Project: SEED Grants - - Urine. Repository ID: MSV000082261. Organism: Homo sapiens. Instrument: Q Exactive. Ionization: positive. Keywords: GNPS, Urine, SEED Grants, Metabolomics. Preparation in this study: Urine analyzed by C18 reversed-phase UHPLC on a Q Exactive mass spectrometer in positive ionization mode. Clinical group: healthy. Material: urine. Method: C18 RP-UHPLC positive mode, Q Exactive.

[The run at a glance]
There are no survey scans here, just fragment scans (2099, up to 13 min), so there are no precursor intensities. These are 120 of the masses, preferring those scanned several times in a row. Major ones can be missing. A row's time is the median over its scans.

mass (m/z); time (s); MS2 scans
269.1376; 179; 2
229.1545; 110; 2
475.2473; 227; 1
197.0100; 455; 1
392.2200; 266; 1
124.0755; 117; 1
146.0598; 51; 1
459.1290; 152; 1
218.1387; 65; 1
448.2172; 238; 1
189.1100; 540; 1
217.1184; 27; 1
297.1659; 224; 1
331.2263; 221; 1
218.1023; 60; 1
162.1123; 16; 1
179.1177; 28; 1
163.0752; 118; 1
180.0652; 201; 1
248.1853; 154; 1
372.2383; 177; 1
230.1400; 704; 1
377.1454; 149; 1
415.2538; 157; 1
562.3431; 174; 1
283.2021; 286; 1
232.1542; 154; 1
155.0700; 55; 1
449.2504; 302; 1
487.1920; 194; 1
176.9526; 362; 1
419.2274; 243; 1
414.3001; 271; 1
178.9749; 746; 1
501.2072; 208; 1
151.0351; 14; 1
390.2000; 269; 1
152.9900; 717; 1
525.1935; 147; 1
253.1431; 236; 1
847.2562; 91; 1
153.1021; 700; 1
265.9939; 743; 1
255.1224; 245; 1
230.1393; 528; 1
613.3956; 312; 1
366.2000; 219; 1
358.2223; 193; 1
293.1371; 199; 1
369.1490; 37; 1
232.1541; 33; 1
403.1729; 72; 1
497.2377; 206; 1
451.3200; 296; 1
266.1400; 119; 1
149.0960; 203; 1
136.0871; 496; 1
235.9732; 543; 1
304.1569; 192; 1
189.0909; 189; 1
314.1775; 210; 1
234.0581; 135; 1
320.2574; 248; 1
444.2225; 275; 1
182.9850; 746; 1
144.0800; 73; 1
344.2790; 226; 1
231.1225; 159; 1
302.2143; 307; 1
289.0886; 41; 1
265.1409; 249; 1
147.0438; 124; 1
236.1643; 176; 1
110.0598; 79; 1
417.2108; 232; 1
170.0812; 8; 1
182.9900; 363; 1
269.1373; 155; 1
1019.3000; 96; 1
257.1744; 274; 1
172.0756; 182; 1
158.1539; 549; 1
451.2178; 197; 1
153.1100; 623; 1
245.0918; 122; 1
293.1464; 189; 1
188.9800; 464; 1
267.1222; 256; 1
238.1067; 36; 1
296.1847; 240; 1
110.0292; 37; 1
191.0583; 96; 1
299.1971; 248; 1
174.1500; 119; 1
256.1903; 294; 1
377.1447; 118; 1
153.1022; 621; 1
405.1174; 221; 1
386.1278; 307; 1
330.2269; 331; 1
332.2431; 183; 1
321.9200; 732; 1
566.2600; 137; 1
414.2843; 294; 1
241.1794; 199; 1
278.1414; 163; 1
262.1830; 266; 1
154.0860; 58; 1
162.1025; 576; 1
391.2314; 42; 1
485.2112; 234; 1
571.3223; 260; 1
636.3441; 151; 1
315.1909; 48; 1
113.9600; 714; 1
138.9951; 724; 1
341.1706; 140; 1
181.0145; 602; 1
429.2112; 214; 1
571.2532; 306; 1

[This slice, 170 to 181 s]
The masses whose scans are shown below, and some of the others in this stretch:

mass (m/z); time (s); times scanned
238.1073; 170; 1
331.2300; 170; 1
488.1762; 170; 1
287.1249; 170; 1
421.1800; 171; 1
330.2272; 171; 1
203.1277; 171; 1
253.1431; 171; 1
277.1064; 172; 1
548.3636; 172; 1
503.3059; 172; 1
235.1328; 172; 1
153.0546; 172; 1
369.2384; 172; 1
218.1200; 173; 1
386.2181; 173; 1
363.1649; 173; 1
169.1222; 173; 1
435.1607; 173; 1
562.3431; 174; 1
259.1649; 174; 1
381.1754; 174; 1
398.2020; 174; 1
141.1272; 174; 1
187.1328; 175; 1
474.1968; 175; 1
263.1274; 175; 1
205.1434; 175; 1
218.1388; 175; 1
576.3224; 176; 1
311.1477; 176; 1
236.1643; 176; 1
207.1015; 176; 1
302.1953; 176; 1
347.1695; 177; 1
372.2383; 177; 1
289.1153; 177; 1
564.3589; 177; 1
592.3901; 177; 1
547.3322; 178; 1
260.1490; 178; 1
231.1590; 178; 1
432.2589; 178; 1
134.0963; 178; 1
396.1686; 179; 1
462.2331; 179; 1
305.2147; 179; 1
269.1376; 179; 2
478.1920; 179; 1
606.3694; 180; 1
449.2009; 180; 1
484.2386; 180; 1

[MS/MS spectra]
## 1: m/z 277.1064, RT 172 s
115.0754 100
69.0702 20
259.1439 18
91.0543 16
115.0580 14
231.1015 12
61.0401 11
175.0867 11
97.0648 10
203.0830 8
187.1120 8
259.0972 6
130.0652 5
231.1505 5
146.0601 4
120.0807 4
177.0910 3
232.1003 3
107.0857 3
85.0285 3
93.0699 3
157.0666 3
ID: Composition C15H17O5+; not identified further. Confidence 0.99.
Assigned peaks:
69.0702 C5H9+
91.0543 C7H7+
97.0648 C6H9O+
115.0754 C6H11O2+
187.1120 C13H15O+ (loss of C2H2O4)
231.1015 C14H15O3+ (loss of CH2O2)
259.0972 C15H15O4+ (loss of H2O)

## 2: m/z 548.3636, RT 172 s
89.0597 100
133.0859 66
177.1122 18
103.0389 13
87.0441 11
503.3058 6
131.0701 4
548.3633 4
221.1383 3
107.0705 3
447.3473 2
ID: C24H54NO12+; most likely C24H50O12 as [M+NH4]+. No structure assigned. Confidence 0.94.
Chance of each structure for C24H50O12 [M+NH4]+:
CCOCCOCCOCCOCCOCCOCCOCCOCCOCCOCCOCCO (in silico), p=13%
something else, p=87%
Assigned peaks:
87.0441 C4H7O2+
89.0597 C4H9O2+
103.0389 C4H7O3+
133.0859 C6H13O3+
177.1122 C8H17O4+
503.3058 C22H47O12+ (loss of C2H7N)
548.3633 precursor

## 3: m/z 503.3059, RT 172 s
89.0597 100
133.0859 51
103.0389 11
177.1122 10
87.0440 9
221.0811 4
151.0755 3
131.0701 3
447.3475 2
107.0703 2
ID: [M+H]+ of undecaethylene glycol (C22H46O12); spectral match. O(CCOCCOCCOCCO)CCOCCOCCOCCOCCOCCOCCO.
Assigned peaks:
87.0440 C4H7O2+
89.0597 C4H9O2+ (piece *CCOCCO)
107.0703 C4H11O3+ (piece *OCCOCCO)
131.0701 C6H11O3+
133.0859 C6H13O3+ (piece *CCOCCOCCO)
177.1122 C8H17O4+ (piece *CCOCCOCCOCCO)

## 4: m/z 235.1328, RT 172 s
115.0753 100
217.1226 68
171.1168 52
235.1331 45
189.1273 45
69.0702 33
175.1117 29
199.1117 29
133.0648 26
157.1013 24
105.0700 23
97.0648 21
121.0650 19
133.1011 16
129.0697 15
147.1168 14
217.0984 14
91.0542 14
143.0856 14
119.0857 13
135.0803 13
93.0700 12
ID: Composition C14H19O3+; not identified further. Confidence 1.00.
Assigned peaks:
69.0702 C5H9+
91.0542 C7H7+
93.0700 C7H9+
97.0648 C6H9O+
105.0700 C8H9+
115.0753 C6H11O2+
119.0857 C9H11+
121.0650 C8H9O+
129.0697 C10H9+
133.0648 C9H9O+
133.1011 C10H13+
135.0803 C9H11O+
143.0856 C11H11+ (loss of C3H8O3)
147.1168 C11H15+ (loss of C3H4O3)
157.1013 C12H13+ (loss of C2H6O3)
171.1168 C13H15+ (loss of CH2O2 + H2O)
175.1117 C12H15O+ (loss of C2H4O2)
189.1273 C13H17O+ (loss of CH2O2)
199.1117 C14H15O+ (loss of 2 H2O)
217.1226 C14H17O2+ (loss of H2O)
235.1331 precursor

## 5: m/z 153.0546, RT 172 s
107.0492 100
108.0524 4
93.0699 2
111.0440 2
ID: Composition C8H9O3+; not identified further. Confidence 1.00.
Assigned peaks:
107.0492 C7H7O+ (loss of CH2O2)

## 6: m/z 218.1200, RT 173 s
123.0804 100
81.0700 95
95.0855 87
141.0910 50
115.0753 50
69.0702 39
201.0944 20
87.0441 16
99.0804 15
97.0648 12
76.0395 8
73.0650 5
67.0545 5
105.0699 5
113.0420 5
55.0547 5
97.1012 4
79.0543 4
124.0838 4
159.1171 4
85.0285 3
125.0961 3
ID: Ion formula probably C10H20NO2S+. Confidence 0.68.
Assigned peaks:
55.0547 C4H7+
67.0545 C5H7+
69.0702 C5H9+
73.0650 C4H9O+
76.0395 C2H6NO2+
79.0543 C6H7+
81.0700 C6H9+
87.0441 C4H7O2+
95.0855 C7H11+
97.0648 C6H9O+
97.1012 C7H13+
99.0804 C6H11O+
105.0699 C8H9+
113.0420 C6H9S+
115.0753 C6H11O2+
123.0804 C8H11O+
141.0910 C8H13O2+ (loss of C2H7NS)
201.0944 C10H17O2S+ (loss of NH3)

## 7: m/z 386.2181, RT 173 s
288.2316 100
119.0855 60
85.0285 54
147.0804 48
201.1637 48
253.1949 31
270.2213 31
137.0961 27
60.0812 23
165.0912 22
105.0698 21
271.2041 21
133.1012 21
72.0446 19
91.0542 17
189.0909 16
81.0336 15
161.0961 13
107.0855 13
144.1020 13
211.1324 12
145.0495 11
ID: Small ions: 144.1020 C7H14NO2+, 137.0961 C9H13O+, 133.1012 C10H13+, 119.0855 C9H11+, 107.0855 C8H11+, 105.0698 C8H9+, 91.0542 C7H7+, 85.0285 C4H5O2+, 81.0336 C5H5O+, 72.0446 C3H6NO+, 60.0812 C3H10N+. Formula: undetermined. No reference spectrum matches.

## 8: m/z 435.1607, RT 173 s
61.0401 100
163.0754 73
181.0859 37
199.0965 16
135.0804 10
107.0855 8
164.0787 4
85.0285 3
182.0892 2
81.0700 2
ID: Ranked ion formulas (unconfirmed): C17H27N2O11+, score 0.80. The first would be C17H26N2O11 as [M+H]+. Under C17H27N2O11+: assigned ions: 199.0965 C10H15O4+, 181.0859 C10H13O3+, 163.0754 C10H11O2+, 135.0804 C9H11O+, 107.0855 C8H11+. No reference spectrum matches.

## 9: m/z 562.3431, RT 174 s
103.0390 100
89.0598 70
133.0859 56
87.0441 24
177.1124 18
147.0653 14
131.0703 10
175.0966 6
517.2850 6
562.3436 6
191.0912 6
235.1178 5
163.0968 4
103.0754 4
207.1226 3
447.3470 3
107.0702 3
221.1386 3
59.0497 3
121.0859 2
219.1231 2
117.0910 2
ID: C24H52NO13+; most likely C24H48O13 as [M+NH4]+. No structure assigned. Confidence 0.99.
Chance of each structure for C24H48O13 [M+NH4]+:
CCOC(=O)COCCOCCOCCOCCOCCOCCOCCOCCOCCOCCO (in silico), p=19%
COC(=O)CCOCCOCCOCCOCCOCCOCCOCCOCCOCCOCCO, p=3%
something else, p=78%
Assigned peaks:
87.0441 C4H7O2+
89.0598 C4H9O2+
103.0390 C4H7O3+
131.0703 C6H11O3+
133.0859 C6H13O3+
147.0653 C6H11O4+
175.0966 C8H15O4+
177.1124 C8H17O4+
191.0912 C8H15O5+
235.1178 C10H19O6+
517.2850 C22H45O13+ (loss of C2H7N)
562.3436 precursor

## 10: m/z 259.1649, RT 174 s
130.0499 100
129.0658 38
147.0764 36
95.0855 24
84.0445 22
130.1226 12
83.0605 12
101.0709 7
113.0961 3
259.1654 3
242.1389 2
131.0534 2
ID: [M+H]+ of C12H22N2O4; a weak lead is 4-methylhexanoylglutamine, CCC(C)CCC(=O)NC(CCC(N)=O)C(=O)O or something close to it. Confidence 0.53. Class: Carboxylic acids and derivatives.
Assigned peaks:
83.0605 C4H7N2+
84.0445 C4H6NO+
95.0855 C7H11+
101.0709 C4H9N2O+
129.0658 C5H9N2O2+
130.0499 C5H8NO3+
130.1226 C7H16NO+
147.0764 C5H11N2O3+
259.1654 precursor

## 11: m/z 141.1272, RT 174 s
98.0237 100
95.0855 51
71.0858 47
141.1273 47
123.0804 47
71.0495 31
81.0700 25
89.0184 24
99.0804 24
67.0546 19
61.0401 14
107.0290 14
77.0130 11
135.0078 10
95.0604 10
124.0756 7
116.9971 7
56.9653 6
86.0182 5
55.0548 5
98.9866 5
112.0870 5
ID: Composition C9H17O+; not identified further. May be an in-source fragment.

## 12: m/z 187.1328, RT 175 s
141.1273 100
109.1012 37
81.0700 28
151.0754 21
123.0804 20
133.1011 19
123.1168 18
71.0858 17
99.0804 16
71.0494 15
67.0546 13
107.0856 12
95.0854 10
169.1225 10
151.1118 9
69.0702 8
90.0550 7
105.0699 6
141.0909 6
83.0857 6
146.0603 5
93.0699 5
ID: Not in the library, but it fragments like 3-hydroxy-8-undecenoic acid (CCC=CCCCCC(O)CC(=O)O) offset by -14.0157 = -CH2. Ion C10H19O3+, neutral C10H18O3. The scaffold is a hypothesis.
Assigned peaks:
67.0546 C5H7+
69.0702 C5H9+
71.0494 C4H7O+
71.0858 C5H11+
81.0700 C6H9+
83.0857 C6H11+
93.0699 C7H9+
95.0854 C7H11+ (loss of C3H8O3)
105.0699 C8H9+
107.0856 C8H11+
109.1012 C8H13+ (loss of C2H6O3)
123.0804 C8H11O+
123.1168 C9H15+ (loss of CH2O2 + H2O)
133.1011 C10H13+ (loss of 3 H2O)
141.1273 C9H17O+ (loss of CH2O2)
151.1118 C10H15O+ (loss of 2 H2O)
169.1225 C10H17O2+ (loss of H2O)

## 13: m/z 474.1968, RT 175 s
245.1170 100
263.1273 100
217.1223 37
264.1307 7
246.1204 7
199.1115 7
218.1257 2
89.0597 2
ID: C21H32NO11+; most likely C21H28O11 as [M+NH4]+. No structure assigned. Confidence 0.95.
Assigned peaks:
199.1115 C14H15O+
217.1223 C14H17O2+
245.1170 C15H17O3+
263.1273 C15H19O4+

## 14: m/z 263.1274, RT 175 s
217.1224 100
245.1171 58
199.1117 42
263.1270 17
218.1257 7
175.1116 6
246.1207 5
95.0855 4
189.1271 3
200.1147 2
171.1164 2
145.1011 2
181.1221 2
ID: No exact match. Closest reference: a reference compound, CC(C(=O)O)=C1CCC2(C)CCC(O)C(C)C2C1=O ([M+H]+ 267.1591), shifted by -4.0313 (-H4). That gives C15H18O4 ([M+H]+). Likely change: four fewer hydrogens (two more double bonds or rings). Treat the relationship as a lead only.
Assigned peaks:
95.0855 C7H11+
145.1011 C11H13+
171.1164 C13H15+ (loss of C2H4O4)
175.1116 C12H15O+ (loss of C3H4O3)
189.1271 C13H17O+ (loss of C2H2O3)
199.1117 C14H15O+ (loss of CH2O2 + H2O)
217.1224 C14H17O2+ (loss of CH2O2)
245.1171 C15H17O3+ (loss of H2O)
263.1270 precursor

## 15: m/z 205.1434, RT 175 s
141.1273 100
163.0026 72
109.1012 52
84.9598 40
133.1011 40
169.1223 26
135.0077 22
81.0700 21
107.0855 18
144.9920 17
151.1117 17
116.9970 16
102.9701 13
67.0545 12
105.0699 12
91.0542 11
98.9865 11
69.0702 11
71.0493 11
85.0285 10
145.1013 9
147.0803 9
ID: C10H21O4+; most likely C10H20O4 as [M+H]+. No structure assigned. Confidence 0.97.
Assigned peaks:
67.0545 C5H7+
69.0702 C5H9+
71.0493 C4H7O+
81.0700 C6H9+
85.0285 C4H5O2+
91.0542 C7H7+
105.0699 C8H9+
107.0855 C8H11+
109.1012 C8H13+
133.1011 C10H13+
141.1273 C9H17O+ (loss of CH2O2 + H2O)
151.1117 C10H15O+ (loss of 3 H2O)
169.1223 C10H17O2+ (loss of 2 H2O)

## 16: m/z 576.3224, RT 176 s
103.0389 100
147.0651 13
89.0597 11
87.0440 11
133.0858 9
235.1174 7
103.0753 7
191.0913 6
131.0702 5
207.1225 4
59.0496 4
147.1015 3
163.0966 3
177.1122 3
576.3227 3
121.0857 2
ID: [M+NH4]+ of C24H46O14; a weak lead is COC(=O)CCOCCOCCOCCOCCOCCOCCOCCOCCOCCOCC(=O)O or something close to it. Confidence 0.50. Class: Carboxylic acids and derivatives.
Chance of each structure for C24H46O14 [M+NH4]+:
COC(=O)CCOCCOCCOCCOCCOCCOCCOCCOCCOCCOCC(=O)O, p=27%
O=CCOCCOCCOCCOCCOCCOCCOCCOCCOCCOCCOCC(=O)O, p=14%
CC(=O)OCCOCCOCCOCCOCCOCCOCCOCCOCCOCCOCC(=O)O, p=14%
COC(=O)COCCOCCOCCOCCOCCOCCOCCOCCOCCOCC(=O)OC, p=4%
something else, p=41%
Assigned peaks:
59.0496 C3H7O+
87.0440 C4H7O2+
89.0597 C4H9O2+
103.0389 C4H7O3+
103.0753 C5H11O2+
131.0702 C6H11O3+
133.0858 C6H13O3+
147.0651 C6H11O4+
191.0913 C8H15O5+
207.1225 C9H19O5+
235.1174 C10H19O6+
576.3227 precursor

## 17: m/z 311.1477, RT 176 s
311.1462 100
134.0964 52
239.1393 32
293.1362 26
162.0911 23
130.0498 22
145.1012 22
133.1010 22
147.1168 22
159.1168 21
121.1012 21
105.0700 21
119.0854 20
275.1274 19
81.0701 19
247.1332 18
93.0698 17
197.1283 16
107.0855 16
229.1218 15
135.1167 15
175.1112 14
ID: Neutral losses: 2 H2O to 275.1274, C6H8O6 to 135.1167. Small ions: 159.1168 C12H15+, 147.1168 C11H15+, 145.1012 C11H13+, 135.1167 C10H15+, 134.0964 C9H12N+, 133.1010 C10H13+, 130.0498 C5H8NO3+, 121.1012 C9H13+, 119.0854 C9H11+, 107.0855 C8H11+, 105.0700 C8H9+, 93.0698 C7H9+, 81.0701 C6H9+. Formula: undetermined. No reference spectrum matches.

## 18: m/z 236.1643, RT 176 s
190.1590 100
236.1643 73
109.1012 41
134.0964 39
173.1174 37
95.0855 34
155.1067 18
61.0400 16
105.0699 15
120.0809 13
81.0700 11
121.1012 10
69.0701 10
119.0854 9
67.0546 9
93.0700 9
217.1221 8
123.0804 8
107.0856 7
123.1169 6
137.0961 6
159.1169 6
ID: [M+H]+ of C14H21NO2; a weak lead is 2-(pentylamino)-3-phenylpropanoic acid, CCCCCNC(Cc1ccccc1)C(=O)O or something close to it. Confidence 0.50.
Chance of each structure for C14H21NO2 [M+H]+:
2-(pentylamino)-3-phenylpropanoic acid, CCCCCNC(Cc1ccccc1)C(=O)O, p=35%
2-(3-methylbutylamino)-3-phenylpropanoic acid, CC(C)CCNC(Cc1ccccc1)C(=O)O, p=17%
something else, p=48%
Assigned peaks:
67.0546 C5H7+
69.0701 C5H9+
81.0700 C6H9+
93.0700 C7H9+
95.0855 C7H11+
105.0699 C8H9+
107.0856 C8H11+
109.1012 C8H13+
119.0854 C9H11+
120.0809 C8H10N+
121.1012 C9H13+
123.0804 C8H11O+
123.1169 C9H15+
134.0964 C9H12N+
137.0961 C9H13O+ (loss of C5H9NO)
155.1067 C9H15O2+ (loss of C5H7N)
159.1169 C12H15+ (loss of C2H7NO2)
190.1590 C13H20N+ (loss of CH2O2)
236.1643 precursor

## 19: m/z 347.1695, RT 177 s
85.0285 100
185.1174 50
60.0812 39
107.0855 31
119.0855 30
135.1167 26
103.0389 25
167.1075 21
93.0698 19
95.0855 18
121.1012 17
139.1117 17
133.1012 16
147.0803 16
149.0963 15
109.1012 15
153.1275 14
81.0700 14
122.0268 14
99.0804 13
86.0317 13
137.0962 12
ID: Ion formula probably C16H27O8+. Confidence 0.61.
Chance of each structure for C16H26O8 [M+H]+:
Jasminoside B, CC1(C)CC(=O)C=C(COC2OC(CO)C(O)C(O)C2O)C1CO, p=15%
CC1(C)CC(=O)C=C(COCC2OC(O)C(O)C(O)C2O)C1CO, p=10%
8,10-Dihydroxyfenchone 10-O-b-glucoside, CC1(CO)C(=O)C2(COC3OC(CO)C(O)C(O)C3O)CCC1C2, p=4%
something else, p=71%
Assigned peaks:
81.0700 C6H9+
85.0285 C4H5O2+
93.0698 C7H9+
95.0855 C7H11+
99.0804 C6H11O+
103.0389 C4H7O3+
107.0855 C8H11+
109.1012 C8H13+
119.0855 C9H11+
121.1012 C9H13+
133.1012 C10H13+
135.1167 C10H15+
137.0962 C9H13O+
139.1117 C9H15O+
147.0803 C10H11O+
149.0963 C10H13O+
153.1275 C10H17O+
167.1075 C10H15O2+
185.1174 C10H17O3+

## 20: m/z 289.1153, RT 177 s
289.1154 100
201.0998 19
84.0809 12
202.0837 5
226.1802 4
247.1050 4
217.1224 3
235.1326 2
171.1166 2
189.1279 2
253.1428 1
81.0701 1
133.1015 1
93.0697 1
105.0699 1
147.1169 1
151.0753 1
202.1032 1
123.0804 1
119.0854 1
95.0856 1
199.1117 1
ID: C13H18N2NaO4+; most likely C13H18N2O4 as [M+Na]+. No structure assigned. Confidence 0.84.
Assigned peaks:
81.0701 C6H9+
84.0809 C5H10N+
93.0697 C7H9+
95.0856 C7H11+
105.0699 C8H9+
119.0854 C9H11+
123.0804 C8H11O+
133.1015 C10H13+
147.1169 C11H15+
151.0753 C9H11O2+
201.0998 C10H14N2NaO+ (loss of C3H4O3)
202.0837 C10H13NNaO2+ (loss of C3H5NO2)
247.1050 C11H16N2NaO3+ (loss of C2H2O)
289.1154 precursor

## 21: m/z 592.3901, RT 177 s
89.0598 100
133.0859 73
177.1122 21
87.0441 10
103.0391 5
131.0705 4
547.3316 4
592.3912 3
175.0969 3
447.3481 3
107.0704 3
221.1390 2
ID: C26H58NO13+; most likely C26H54O13 as [M+NH4]+. No structure assigned. Confidence 0.77.
Chance of each structure for C26H54O13 [M+NH4]+:
CCOCCOCCOCCOCCOCCOCCOCCOCCOCCOCCOCCOCCO, p=43%
OCCOCCOCCOCCOCCOCCCCOCCOCCOCCOCCOCCOCCO, p=5%
something else, p=52%
Assigned peaks:
87.0441 C4H7O2+
89.0598 C4H9O2+
103.0391 C4H7O3+
131.0705 C6H11O3+
133.0859 C6H13O3+
177.1122 C8H17O4+
592.3912 precursor

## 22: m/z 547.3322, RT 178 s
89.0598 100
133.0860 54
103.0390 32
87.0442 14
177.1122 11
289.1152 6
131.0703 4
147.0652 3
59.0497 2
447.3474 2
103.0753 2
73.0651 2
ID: [M+H]+ of C24H50O13, probably dodecaethylene glycol, OCCOCCOCCOCCOCCOCCOCCOCCOCCOCCOCCOCCO. Confidence 0.82. Class: Organooxygen compounds.
Chance of each structure for C24H50O13 [M+H]+:
dodecaethylene glycol, OCCOCCOCCOCCOCCOCCOCCOCCOCCOCCOCCOCCO, p=82%
something else, p=18%
Assigned peaks:
87.0442 C4H7O2+
89.0598 C4H9O2+ (piece *CCOCCO)
103.0390 C4H7O3+
133.0860 C6H13O3+ (piece *CCOCCOCCO)
177.1122 C8H17O4+ (piece *CCOCCOCCOCCO)

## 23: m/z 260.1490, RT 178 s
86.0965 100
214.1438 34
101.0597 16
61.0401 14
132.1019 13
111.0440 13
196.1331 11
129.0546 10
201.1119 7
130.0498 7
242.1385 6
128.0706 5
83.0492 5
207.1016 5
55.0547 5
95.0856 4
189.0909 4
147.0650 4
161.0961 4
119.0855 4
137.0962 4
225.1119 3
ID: C12H22NO5+; most likely C12H21NO5 as [M+H]+. No structure assigned. Confidence 0.99.
Chance of each structure for C12H21NO5 [M+H]+:
6-[(1-carboxy-3-methylbutyl)amino]-6-oxohexanoic acid, CC(C)CC(NC(=O)CCCCC(=O)O)C(=O)O (in silico), p=5%
CCC(C)C(NC(=O)CCCCC(=O)O)C(=O)O (in silico), p=5%
something else, p=90%
Assigned peaks:
55.0547 C4H7+
83.0492 C5H7O+
86.0965 C5H12N+
95.0856 C7H11+
101.0597 C5H9O2+
111.0440 C6H7O2+
128.0706 C6H10NO2+
129.0546 C6H9O3+
130.0498 C5H8NO3+
132.1019 C6H14NO2+
189.0909 C12H13O2+
196.1331 C11H18NO2+ (loss of CH2O2 + H2O)
201.1119 C10H17O4+ (loss of C2H5NO)
207.1016 C12H15O3+ (loss of 2 H2O + NH3)
214.1438 C11H20NO3+ (loss of CH2O2)
242.1385 C12H20NO4+ (loss of H2O)

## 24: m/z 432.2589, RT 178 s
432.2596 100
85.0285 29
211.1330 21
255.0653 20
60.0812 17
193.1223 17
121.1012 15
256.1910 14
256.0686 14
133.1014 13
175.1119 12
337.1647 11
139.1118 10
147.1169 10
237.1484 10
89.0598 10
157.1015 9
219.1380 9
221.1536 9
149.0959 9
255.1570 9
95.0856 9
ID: Ion formula probably C21H38NO8+. Confidence 0.88.
Assigned peaks:
60.0812 C3H10N+
85.0285 C4H5O2+
89.0598 C4H9O2+
95.0856 C7H11+
121.1012 C9H13+
133.1014 C10H13+
139.1118 C9H15O+
147.1169 C11H15+
149.0959 C10H13O+
157.1015 C12H13+
175.1119 C12H15O+
193.1223 C12H17O2+
211.1330 C12H19O3+
219.1380 C14H19O2+
221.1536 C14H21O2+
237.1484 C14H21O3+
256.1910 C14H26NO3+
337.1647 C18H25O6+
432.2596 precursor

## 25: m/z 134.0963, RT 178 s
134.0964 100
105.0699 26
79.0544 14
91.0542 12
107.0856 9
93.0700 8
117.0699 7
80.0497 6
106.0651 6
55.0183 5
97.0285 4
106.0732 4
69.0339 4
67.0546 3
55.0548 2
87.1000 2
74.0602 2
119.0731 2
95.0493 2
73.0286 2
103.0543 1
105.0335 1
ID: Composition C9H12N+; not identified further. May be an in-source fragment. Confidence 0.99.
Assigned peaks:
55.0548 C4H7+ (loss of C5H5N)
67.0546 C5H7+ (loss of C4H5N)
79.0544 C6H7+ (loss of C3H5N)
80.0497 C5H6N+ (loss of C4H6)
91.0542 C7H7+ (loss of C2H5N)
93.0700 C7H9+ (loss of C2H3N)
103.0543 C8H7+ (loss of CH5N)
105.0699 C8H9+ (loss of CH3N)
106.0651 C7H8N+ (loss of C2H4)
107.0856 C8H11+ (loss of HCN)
117.0699 C9H9+ (loss of NH3)
134.0964 precursor

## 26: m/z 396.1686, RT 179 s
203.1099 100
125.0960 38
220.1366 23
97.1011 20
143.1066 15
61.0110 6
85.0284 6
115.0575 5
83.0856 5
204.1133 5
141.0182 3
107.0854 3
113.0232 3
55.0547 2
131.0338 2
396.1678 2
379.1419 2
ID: Ion formula probably C16H30NO8S+. Confidence 0.78.
Assigned peaks:
61.0110 C2H5S+
83.0856 C6H11+
85.0284 C4H5O2+
97.1011 C7H13+
115.0575 C6H11S+
125.0960 C8H13O+
143.1066 C8H15O2+
203.1099 C10H19O2S+
220.1366 C10H22NO2S+
396.1678 precursor

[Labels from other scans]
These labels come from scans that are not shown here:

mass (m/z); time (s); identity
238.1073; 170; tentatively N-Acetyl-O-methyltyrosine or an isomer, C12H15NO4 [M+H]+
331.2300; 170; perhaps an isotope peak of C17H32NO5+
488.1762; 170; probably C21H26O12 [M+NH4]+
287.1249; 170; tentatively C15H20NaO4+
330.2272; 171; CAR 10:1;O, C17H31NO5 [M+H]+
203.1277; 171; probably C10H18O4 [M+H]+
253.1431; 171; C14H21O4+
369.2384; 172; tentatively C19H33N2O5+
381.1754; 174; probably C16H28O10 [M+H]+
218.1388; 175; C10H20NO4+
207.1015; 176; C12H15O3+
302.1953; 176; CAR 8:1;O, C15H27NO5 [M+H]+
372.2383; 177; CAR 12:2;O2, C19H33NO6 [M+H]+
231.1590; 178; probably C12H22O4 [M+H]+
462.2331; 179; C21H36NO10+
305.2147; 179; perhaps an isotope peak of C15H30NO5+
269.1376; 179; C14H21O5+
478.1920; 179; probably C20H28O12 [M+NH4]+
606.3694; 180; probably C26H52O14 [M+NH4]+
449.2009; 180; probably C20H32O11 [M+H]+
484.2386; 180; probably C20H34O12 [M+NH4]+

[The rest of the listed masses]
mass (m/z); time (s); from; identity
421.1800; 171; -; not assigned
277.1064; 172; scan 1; C15H17O5+
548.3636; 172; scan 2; probably C24H50O12 [M+NH4]+
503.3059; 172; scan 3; putatively undecaethylene glycol, C22H46O12 [M+H]+, usually a lab contaminant
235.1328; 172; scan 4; C14H19O3+
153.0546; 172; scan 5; C8H9O3+
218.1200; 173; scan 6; tentatively C10H20NO2S+
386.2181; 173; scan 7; not assigned
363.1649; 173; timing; probably [M+H-H2O]+ of the molecule that gives 381.1754 (C16H28O10)
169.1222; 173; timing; probably [M+H-2H2O]+ of the molecule that gives 205.1434 (C10H20O4)
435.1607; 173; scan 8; not assigned
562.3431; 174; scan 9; probably C24H48O13 [M+NH4]+
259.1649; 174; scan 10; tentatively 4-methylhexanoylglutamine or an isomer, C12H22N2O4 [M+H]+
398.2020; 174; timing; probably [M+NH4]+ of the molecule that gives 381.1754 (C16H28O10)
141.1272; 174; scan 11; probably C9H17O+
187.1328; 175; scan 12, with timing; probably [M+H-H2O]+ of the molecule that gives 205.1434 (C10H20O4)
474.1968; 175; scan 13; probably C21H28O11 [M+NH4]+
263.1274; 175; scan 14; probably C15H18O4 [M+H]+
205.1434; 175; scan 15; probably C10H20O4 [M+H]+
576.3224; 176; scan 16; tentatively COC(=O)CCOCCOCCOCCOCCOCCOCCOCCOCCOCCOCC(=O)O or an isomer, C24H46O14 [M+NH4]+, usually a lab contaminant
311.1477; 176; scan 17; not assigned
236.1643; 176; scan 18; tentatively 2-(pentylamino)-3-phenylpropanoic acid or an isomer, C14H21NO2 [M+H]+
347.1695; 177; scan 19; tentatively C16H27O8+
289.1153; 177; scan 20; probably C13H18N2O4 [M+Na]+
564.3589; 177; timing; probably [M+NH4]+ of the molecule that gives 547.3322 (likely dodecaethylene glycol), usually a lab contaminant
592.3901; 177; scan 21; probably C26H54O13 [M+NH4]+
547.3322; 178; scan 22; likely dodecaethylene glycol, C24H50O13 [M+H]+, usually a lab contaminant
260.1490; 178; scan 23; probably C12H21NO5 [M+H]+
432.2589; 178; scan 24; tentatively C21H38NO8+
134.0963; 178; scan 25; C9H12N+
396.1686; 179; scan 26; tentatively C16H30NO8S+

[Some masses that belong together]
- At 174 s, 3 masses probably come from one molecule, C16H28O10: 381.1754 [M+H]+, 398.2020 [M+NH4]+ and 363.1649 [M+H-H2O]+.
- At 175 s, 3 masses probably come from one molecule, C10H20O4: 205.1434 [M+H]+, 187.1328 [M+H-H2O]+ and 169.1222 [M+H-2H2O]+.
- At 178 s, 2 masses probably come from one molecule, likely dodecaethylene glycol (C24H50O13), usually a lab contaminant: 547.3322 [M+H]+ and 564.3589 [M+NH4]+.